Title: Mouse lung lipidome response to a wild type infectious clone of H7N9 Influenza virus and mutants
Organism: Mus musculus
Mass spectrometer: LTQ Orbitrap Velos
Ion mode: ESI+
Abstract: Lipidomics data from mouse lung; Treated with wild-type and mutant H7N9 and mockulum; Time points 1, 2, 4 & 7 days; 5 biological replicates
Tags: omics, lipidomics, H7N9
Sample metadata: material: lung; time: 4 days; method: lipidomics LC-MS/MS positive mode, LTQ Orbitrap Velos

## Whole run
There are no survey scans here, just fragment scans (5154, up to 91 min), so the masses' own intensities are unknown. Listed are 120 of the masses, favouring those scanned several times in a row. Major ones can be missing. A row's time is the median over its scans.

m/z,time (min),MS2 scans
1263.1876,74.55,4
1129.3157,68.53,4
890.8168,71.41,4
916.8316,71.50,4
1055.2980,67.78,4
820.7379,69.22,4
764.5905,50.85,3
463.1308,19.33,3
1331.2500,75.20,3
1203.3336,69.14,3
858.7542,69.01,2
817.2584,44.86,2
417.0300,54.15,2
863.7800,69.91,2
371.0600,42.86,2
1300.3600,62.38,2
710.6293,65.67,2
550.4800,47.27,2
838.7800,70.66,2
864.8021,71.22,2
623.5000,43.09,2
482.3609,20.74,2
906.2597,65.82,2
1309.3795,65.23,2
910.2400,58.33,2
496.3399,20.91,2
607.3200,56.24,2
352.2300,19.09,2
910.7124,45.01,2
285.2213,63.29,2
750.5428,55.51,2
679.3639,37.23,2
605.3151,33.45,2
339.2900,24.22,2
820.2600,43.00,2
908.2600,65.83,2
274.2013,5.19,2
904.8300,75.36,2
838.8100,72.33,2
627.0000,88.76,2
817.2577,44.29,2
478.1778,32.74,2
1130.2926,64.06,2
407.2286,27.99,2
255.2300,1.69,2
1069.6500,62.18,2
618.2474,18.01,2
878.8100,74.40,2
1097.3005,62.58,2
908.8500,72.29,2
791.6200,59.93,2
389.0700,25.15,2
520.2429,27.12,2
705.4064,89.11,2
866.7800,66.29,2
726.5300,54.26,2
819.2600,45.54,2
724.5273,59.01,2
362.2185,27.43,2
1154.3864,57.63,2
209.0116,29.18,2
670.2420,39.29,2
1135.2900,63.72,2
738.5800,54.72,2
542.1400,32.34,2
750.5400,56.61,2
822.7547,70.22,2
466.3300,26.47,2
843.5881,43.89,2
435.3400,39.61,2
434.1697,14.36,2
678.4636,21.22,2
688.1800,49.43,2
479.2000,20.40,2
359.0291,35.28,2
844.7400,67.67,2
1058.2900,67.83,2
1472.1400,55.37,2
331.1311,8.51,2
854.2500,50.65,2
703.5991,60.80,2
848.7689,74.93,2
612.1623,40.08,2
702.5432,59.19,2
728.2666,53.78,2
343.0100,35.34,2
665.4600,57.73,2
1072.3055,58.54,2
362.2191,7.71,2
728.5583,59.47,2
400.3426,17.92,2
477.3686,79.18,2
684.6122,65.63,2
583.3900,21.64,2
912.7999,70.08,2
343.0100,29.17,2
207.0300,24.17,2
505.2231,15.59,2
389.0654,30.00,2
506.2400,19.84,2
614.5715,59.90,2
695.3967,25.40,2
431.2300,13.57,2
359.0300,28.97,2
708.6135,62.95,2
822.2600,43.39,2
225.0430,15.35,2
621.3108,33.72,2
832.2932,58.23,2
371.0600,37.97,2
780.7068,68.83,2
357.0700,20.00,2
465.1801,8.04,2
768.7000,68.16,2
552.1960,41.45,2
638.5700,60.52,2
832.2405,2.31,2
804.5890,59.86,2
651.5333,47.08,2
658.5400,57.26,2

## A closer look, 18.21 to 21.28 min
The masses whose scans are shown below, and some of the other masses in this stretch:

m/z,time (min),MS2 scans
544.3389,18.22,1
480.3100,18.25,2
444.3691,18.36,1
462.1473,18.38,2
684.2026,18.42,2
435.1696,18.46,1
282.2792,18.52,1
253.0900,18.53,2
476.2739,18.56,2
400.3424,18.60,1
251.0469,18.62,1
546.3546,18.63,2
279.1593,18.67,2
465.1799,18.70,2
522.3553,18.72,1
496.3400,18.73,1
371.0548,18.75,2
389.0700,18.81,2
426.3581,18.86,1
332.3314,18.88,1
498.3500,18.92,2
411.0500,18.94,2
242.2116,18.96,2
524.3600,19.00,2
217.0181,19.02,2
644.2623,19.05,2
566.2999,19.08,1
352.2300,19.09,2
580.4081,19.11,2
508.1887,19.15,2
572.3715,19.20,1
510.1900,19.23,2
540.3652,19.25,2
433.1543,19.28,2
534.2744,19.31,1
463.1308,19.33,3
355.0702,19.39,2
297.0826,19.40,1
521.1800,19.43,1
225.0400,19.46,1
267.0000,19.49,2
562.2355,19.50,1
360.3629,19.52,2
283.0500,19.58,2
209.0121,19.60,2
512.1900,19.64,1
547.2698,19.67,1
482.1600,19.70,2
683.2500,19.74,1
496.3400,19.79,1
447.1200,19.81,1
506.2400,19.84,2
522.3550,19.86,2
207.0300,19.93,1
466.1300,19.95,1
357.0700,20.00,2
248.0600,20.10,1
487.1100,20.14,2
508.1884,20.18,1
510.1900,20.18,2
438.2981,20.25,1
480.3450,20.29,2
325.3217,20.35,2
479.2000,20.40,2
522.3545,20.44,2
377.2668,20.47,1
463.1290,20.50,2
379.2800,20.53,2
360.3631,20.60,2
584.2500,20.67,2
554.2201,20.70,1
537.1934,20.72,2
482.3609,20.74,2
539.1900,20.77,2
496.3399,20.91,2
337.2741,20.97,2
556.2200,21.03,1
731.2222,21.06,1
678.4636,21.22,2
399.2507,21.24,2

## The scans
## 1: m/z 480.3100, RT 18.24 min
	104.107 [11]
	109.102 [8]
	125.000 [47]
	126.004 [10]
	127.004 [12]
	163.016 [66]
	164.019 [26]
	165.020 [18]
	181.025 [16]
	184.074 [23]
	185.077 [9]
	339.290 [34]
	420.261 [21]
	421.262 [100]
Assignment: Composition C23H47NO7P+; not identified further. A better scan would help confirm this.

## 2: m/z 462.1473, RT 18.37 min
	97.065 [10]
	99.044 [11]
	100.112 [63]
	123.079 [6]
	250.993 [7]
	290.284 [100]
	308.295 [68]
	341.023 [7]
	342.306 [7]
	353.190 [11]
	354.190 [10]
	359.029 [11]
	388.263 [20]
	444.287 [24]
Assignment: Low-mass fragments fit 100.112 C6H14N+, 97.065 C6H9O+. Formula: undetermined. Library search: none.

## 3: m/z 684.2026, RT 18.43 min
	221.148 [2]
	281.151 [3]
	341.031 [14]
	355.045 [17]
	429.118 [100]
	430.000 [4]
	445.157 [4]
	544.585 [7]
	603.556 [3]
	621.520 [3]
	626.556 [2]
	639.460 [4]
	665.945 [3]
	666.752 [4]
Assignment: Reads as siloxane background ion. A better scan would help confirm this. Estimated probability 0.93.

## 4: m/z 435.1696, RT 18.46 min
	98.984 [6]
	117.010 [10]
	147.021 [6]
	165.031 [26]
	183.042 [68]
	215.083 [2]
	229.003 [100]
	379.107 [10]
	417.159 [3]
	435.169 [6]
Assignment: C19H33O7P2+; most likely C19H32O7P2 as [M+H]+. No structure assigned. Estimated probability 0.94. Likely class: Benzene and substituted derivatives.
Chance of each structure for C19H32O7P2 [M+H]+:
  CC(C)(C)c1ccc(OP2OCC(CO)(COP(O)O)CO2)c(C(C)(C)C)c1 (in silico) 0.20
  something else 0.80
Peak formulas, by exact mass:
  98.984: H4O4P+
  147.021: C5H8O3P+
  165.031: C5H10O4P+
  229.003: C5H11O6P2+
  379.107: C15H25O7P2+
  435.169: C19H33O7P2+ precursor

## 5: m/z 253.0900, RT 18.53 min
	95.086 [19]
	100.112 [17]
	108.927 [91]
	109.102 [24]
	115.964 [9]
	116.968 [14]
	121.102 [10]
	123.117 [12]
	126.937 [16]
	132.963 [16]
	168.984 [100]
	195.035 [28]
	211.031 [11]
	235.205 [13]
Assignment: Low-mass fragments fit 123.117 C9H15+, 121.102 C9H13+, 109.102 C8H13+, 95.086 C7H11+. Formula: undetermined. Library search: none.

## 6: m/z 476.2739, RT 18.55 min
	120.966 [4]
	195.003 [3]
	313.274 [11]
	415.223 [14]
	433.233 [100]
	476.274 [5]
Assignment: C21H44NNaO7P+; most likely C21H44NO7P as [M+Na]+. No structure assigned. Estimated probability 0.99. Likely class: Glycerophospholipids.
Peak formulas, by exact mass:
  313.274: C19H37O3+
  415.223: C19H37NaO6P+
  433.233: C19H39NaO7P+
  476.274: C21H44NNaO7P+ precursor

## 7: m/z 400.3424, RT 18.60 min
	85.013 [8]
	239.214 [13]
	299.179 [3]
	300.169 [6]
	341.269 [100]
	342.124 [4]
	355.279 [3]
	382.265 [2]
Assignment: Composition C23H46NO4+; not identified further. Estimated probability 1.00. Likely class: Fatty Acyls.
Peak formulas, by exact mass:
  341.269: C20H37O4+

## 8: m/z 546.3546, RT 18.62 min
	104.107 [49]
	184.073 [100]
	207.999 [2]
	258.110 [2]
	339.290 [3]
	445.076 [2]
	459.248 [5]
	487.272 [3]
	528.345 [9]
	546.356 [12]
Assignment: Lipid: LPC 20:3 (C28H52NO7P, [M+H]+). Double-bond position and branching are not determined.
Peak formulas, by exact mass:
  104.107: C5H14NO+
  184.073: C5H15NO4P+
  528.345: C28H51NO6P+
  546.356: C28H53NO7P+ precursor

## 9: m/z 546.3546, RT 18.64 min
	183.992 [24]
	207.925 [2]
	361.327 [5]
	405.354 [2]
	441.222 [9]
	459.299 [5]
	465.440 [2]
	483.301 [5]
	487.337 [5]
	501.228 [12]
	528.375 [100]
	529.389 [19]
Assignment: Composition C28H53NO7P+; not identified further. A better scan would help confirm this. Much of the strong signal is not assigned to this ion.

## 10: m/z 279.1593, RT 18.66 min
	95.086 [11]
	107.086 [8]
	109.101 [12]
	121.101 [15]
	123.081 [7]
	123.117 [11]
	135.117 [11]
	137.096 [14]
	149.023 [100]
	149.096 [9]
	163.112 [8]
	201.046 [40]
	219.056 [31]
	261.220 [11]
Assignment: C16H23O4+; most likely C16H22O4 as [M+H]+. No structure assigned. Estimated probability 0.97. Likely class: Benzene and substituted derivatives.
Peak formulas, by exact mass:
  95.086: C7H11+
  107.086: C8H11+
  109.101: C8H13+
  121.101: C9H13+
  123.081: C8H11O+
  123.117: C9H15+
  135.117: C10H15+
  137.096: C9H13O+
  149.023: C8H5O3+
  149.096: C10H13O+
  163.112: C11H15O+

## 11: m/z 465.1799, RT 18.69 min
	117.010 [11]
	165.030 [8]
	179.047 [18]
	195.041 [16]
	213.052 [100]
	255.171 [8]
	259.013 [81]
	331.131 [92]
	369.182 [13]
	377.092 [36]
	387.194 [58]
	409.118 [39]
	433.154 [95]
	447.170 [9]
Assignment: Ion formula probably C20H35O8P2+. Estimated probability 0.61.
Peak formulas, by exact mass:
  179.047: C6H12O4P+
  195.041: C6H12O5P+
  255.171: C11H28O4P+
  259.013: C6H13O7P2+
  369.182: C19H30O5P+
  377.092: C15H23O7P2+
  409.118: C16H27O8P2+
  433.154: C19H31O7P2+
  447.170: C20H33O7P2+

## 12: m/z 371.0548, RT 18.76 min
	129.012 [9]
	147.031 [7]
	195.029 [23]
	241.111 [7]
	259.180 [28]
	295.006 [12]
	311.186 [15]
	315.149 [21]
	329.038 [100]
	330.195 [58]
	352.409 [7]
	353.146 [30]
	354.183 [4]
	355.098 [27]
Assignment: Reads as metal adduct ion. A better scan would help confirm this. Estimated probability 0.76.

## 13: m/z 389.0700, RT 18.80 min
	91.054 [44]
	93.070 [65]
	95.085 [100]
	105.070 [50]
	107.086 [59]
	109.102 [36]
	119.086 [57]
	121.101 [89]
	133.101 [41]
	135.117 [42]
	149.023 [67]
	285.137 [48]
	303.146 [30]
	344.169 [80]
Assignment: Low-mass fragments fit 135.117 C10H15+, 133.101 C10H13+, 121.101 C9H13+, 119.086 C9H11+, 109.102 C8H13+, 107.086 C8H11+, 105.070 C8H9+, 95.085 C7H11+, 93.070 C7H9+, 91.054 C7H7+. Formula: undetermined. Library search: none.

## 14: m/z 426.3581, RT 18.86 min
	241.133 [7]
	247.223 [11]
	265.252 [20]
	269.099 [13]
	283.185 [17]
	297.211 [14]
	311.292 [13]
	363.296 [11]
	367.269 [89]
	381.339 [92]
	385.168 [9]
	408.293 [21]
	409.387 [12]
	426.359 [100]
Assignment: Ion formula probably C25H48NO4+. A better scan would help confirm this.

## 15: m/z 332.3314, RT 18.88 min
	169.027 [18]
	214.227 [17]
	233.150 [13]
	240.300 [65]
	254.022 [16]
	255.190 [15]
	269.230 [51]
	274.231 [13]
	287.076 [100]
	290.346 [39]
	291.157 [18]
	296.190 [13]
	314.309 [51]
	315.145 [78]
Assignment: Composition C23H42N+; not identified further. A better scan would help confirm this. Much of the strong signal is not assigned to this ion.

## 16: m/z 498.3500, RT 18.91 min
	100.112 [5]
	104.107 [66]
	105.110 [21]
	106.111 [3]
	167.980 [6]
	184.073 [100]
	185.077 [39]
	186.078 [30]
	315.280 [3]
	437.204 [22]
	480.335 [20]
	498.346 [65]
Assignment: Low-mass fragments fit 104.107 C5H14NO+, 100.112 C6H14N+. Formula: undetermined. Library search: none.

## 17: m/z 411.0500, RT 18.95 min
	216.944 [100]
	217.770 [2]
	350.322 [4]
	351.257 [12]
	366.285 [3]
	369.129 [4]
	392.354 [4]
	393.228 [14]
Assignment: Formula candidates: C16H15N2O9S+, score 0.17. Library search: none.

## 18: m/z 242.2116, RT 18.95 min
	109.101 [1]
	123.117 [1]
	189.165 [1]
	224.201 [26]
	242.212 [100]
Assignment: C14H28NO2+; most likely C14H27NO2 as [M+H]+. No structure assigned. Estimated probability 0.72.
Chance of each structure for C14H27NO2 [M+H]+:
  14-aminotetradec-9-enoic acid, NCCCCC=CCCCCCCCC(=O)O 0.11
  something else 0.89
Peak formulas, by exact mass:
  224.201: C14H26NO+
  242.212: C14H28NO2+ precursor

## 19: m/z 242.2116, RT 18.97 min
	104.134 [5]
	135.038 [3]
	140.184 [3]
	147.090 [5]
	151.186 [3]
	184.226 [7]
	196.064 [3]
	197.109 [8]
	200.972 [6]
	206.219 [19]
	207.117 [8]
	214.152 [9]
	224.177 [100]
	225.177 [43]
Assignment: Ion formula probably C14H28NO2+. Estimated probability 0.84. Likely class: Prenol lipids.
Chance of each structure for C14H24O2 [M+NH4]+:
  geranyl isobutyrate, CC(C)=CCCC(C)=CCOC(=O)C(C)C 0.12
  Neryl butyrate, CCCC(=O)OCC=C(C)CCC=C(C)C 0.08
  1,5-Dimethyl-1-vinylhex-4-enyl isobutyrate, C=CC(C)(CCC=C(C)C)OC(=O)C(C)C 0.04
  something else 0.76

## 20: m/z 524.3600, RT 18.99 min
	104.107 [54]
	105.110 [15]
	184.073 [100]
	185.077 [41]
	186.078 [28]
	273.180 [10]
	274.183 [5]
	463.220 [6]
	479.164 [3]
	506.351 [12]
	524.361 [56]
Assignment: Ion formula probably C26H53NO7P+. What was isolated is the M+2 isotope of that ion. Estimated probability 0.83.

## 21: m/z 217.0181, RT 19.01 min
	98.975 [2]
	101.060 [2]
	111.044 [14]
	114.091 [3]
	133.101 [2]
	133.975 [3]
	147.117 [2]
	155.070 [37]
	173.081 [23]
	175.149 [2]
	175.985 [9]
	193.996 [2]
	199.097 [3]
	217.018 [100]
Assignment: Formula: undetermined. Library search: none.

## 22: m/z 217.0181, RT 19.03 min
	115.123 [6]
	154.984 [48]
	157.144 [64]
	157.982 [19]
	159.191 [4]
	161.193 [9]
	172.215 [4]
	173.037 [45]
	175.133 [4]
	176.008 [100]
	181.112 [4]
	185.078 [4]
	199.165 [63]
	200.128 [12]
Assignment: Formula: undetermined. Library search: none.

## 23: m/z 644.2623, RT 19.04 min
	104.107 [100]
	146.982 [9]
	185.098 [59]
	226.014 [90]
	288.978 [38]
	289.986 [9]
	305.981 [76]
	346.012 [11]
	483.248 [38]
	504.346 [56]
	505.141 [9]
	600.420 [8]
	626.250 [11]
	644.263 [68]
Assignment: Low-mass fragments fit 104.107 C5H14NO+. Formula: undetermined. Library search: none.

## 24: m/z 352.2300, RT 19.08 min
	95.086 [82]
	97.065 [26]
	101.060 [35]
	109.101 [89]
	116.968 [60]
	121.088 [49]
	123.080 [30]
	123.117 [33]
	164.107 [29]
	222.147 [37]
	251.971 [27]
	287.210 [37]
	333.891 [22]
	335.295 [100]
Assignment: Low-mass fragments fit 123.117 C9H15+, 109.101 C8H13+, 97.065 C6H9O+, 95.086 C7H11+. Formula: undetermined. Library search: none.

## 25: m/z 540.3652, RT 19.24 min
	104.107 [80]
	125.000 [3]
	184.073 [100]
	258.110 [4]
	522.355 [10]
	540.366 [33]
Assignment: C26H55NO8P+; most likely C26H54NO8P as [M+H]+. No structure assigned. Estimated probability 0.91. Likely class: Glycerophospholipids.
Peak formulas, by exact mass:
  104.107: C5H14NO+
  184.073: C5H15NO4P+
  522.355: C26H53NO7P+
  540.366: C26H55NO8P+ precursor

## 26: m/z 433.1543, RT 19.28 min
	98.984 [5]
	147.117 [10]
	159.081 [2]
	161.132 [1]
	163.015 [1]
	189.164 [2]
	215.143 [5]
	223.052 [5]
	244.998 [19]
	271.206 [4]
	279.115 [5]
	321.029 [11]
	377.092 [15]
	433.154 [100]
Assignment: Mass differences fit C4H8 to 377.092. Low-mass fragments fit 161.132 C12H17+, 147.117 C11H15+. Formula: undetermined. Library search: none.

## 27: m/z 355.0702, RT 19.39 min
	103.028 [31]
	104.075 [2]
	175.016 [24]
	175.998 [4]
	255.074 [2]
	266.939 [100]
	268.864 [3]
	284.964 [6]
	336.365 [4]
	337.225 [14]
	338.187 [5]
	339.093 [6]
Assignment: Reads as siloxane background ion. A better scan would help confirm this. Estimated probability 0.93.

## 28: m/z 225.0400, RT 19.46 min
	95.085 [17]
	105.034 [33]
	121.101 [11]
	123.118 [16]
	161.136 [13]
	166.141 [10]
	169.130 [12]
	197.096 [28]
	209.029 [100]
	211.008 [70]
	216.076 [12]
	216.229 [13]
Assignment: Formula: undetermined. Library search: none.

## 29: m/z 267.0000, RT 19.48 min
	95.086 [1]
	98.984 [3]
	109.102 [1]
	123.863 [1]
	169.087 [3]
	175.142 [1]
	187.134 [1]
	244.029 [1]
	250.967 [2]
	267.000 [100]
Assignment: Reads as inorganic or metal-containing ion. Estimated probability 0.80.

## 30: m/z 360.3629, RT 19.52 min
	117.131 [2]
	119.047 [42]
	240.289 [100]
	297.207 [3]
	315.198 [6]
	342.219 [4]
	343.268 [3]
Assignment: Ion formula probably C25H46N+. Much of the strong signal is not assigned to this ion.

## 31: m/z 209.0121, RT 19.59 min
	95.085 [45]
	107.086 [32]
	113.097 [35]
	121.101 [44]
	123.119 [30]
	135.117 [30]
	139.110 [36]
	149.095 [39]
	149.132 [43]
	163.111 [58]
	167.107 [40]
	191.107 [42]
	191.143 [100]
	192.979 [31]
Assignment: Formula: undetermined. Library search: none.

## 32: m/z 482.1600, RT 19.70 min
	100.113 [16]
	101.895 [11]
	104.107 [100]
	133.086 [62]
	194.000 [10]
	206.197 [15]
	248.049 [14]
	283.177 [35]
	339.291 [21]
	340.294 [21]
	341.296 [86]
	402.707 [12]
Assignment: Low-mass fragments fit 104.107 C5H14NO+, 100.113 C6H14N+. Formula: undetermined. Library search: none.

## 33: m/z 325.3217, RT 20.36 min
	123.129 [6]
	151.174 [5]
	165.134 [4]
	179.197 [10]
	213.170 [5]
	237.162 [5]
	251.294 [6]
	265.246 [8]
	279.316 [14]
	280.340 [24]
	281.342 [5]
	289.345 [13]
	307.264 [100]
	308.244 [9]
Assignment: Mass differences fit HCl to 289.345, CH2O2 to 279.316. Formula: undetermined. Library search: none.

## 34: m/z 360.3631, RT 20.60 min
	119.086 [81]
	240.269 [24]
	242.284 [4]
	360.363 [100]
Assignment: C25H46N+; most likely C25H46N as [M]+. No structure assigned. Estimated probability 0.92. Likely class: Benzene and substituted derivatives.
Chance of each structure for C25H46N [M]+:
  (4-ethylphenyl)methyl-dimethyl-tetradecylazanium, CCCCCCCCCCCCCC[N+](C)(C)Cc1ccc(CC)cc1 0.51
  something else 0.49
Peak formulas, by exact mass:
  119.086: C9H11+
  240.269: C16H34N+
  242.284: C16H36N+
  360.363: C25H46N+ precursor

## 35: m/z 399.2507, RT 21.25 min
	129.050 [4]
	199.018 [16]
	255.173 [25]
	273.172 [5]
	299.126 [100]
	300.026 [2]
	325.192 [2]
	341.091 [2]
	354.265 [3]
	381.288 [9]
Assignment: [M+H]+ of C18H39O7P, probably Tri(butoxyethyl)phosphate, CCCCOCCOP(=O)(OCCOCCCC)OCCOCCCC. Estimated probability 0.85. Likely class: Organic phosphoric acids and derivatives. A better scan would help confirm this.
Chance of each structure for C18H39O7P [M+H]+:
  Tri(butoxyethyl)phosphate, CCCCOCCOP(=O)(OCCOCCCC)OCCOCCCC 0.85
  something else 0.15
Peak formulas, by exact mass:
  255.173: C11H28O4P+
  299.126: C11H24O7P+

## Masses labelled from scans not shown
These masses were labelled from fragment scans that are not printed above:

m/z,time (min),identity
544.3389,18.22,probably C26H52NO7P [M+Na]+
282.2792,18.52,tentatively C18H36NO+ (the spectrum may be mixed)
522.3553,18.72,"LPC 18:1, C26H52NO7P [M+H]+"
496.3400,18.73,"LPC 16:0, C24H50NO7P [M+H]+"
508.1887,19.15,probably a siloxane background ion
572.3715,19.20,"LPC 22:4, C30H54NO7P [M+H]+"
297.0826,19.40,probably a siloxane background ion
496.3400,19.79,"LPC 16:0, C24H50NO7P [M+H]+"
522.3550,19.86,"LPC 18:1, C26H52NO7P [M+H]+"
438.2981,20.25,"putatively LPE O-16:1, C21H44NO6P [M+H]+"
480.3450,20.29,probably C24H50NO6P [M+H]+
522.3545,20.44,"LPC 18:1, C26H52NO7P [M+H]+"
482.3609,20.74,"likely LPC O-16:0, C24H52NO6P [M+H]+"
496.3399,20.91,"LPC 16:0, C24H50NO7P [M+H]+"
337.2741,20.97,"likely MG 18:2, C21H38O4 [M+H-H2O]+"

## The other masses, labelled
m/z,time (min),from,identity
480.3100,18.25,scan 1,probably C23H47NO7P+
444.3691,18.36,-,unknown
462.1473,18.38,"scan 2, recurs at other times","unknown (perhaps background, or a peak's tail)"
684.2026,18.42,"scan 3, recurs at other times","probably a siloxane background ion (perhaps background, or a peak's tail)"
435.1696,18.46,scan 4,probably C19H32O7P2 [M+H]+
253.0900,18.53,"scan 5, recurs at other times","unknown (perhaps background, or a peak's tail)"
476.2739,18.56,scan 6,probably C21H44NO7P [M+Na]+
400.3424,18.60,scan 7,C23H46NO4+
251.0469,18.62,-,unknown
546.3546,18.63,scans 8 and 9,"LPC 20:3, C28H52NO7P [M+H]+"
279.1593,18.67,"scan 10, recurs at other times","probably C16H22O4 [M+H]+ (perhaps background, or a peak's tail)"
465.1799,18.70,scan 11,tentatively C20H35O8P2+
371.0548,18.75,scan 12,probably a metal adduct ion
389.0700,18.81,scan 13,unknown
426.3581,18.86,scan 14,tentatively C25H48NO4+
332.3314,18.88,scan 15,probably C23H42N+ (the spectrum may be mixed)
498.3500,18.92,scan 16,unknown
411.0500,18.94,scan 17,unknown
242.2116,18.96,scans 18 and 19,probably C14H27NO2 [M+H]+
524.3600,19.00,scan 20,perhaps an isotope peak of C26H53NO7P+
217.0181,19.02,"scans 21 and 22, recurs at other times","unknown (perhaps background, or a peak's tail)"
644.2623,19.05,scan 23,unknown
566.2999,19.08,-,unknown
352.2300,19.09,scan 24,unknown
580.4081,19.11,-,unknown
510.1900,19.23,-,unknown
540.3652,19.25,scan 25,probably C26H54NO8P [M+H]+
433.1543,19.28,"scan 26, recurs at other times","unknown (perhaps background, or a peak's tail)"
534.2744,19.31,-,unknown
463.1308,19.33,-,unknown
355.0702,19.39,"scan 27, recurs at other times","probably a siloxane background ion (perhaps background, or a peak's tail)"
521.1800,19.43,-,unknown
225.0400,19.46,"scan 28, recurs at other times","unknown (perhaps background, or a peak's tail)"
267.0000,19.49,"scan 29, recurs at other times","probably an inorganic or metal-containing ion (perhaps background, or a peak's tail)"
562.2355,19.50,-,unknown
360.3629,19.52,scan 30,tentatively C25H46N+ (the spectrum may be mixed)
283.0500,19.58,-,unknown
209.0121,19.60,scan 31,unknown
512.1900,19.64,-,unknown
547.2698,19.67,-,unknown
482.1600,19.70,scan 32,unknown
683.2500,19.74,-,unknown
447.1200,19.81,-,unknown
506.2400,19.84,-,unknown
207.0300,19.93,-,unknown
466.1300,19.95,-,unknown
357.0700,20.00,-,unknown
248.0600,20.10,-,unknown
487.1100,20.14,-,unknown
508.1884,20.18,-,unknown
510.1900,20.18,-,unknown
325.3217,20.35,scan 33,unknown
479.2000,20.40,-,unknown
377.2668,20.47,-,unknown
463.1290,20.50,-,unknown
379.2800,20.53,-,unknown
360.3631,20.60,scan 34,probably C25H46N [M]+
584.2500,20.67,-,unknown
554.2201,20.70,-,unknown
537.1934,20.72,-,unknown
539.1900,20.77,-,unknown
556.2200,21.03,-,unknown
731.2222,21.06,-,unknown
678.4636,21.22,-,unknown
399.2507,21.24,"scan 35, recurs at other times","likely Tri(butoxyethyl)phosphate, C18H39O7P [M+H]+, usually a lab contaminant (perhaps background, or a peak's tail)"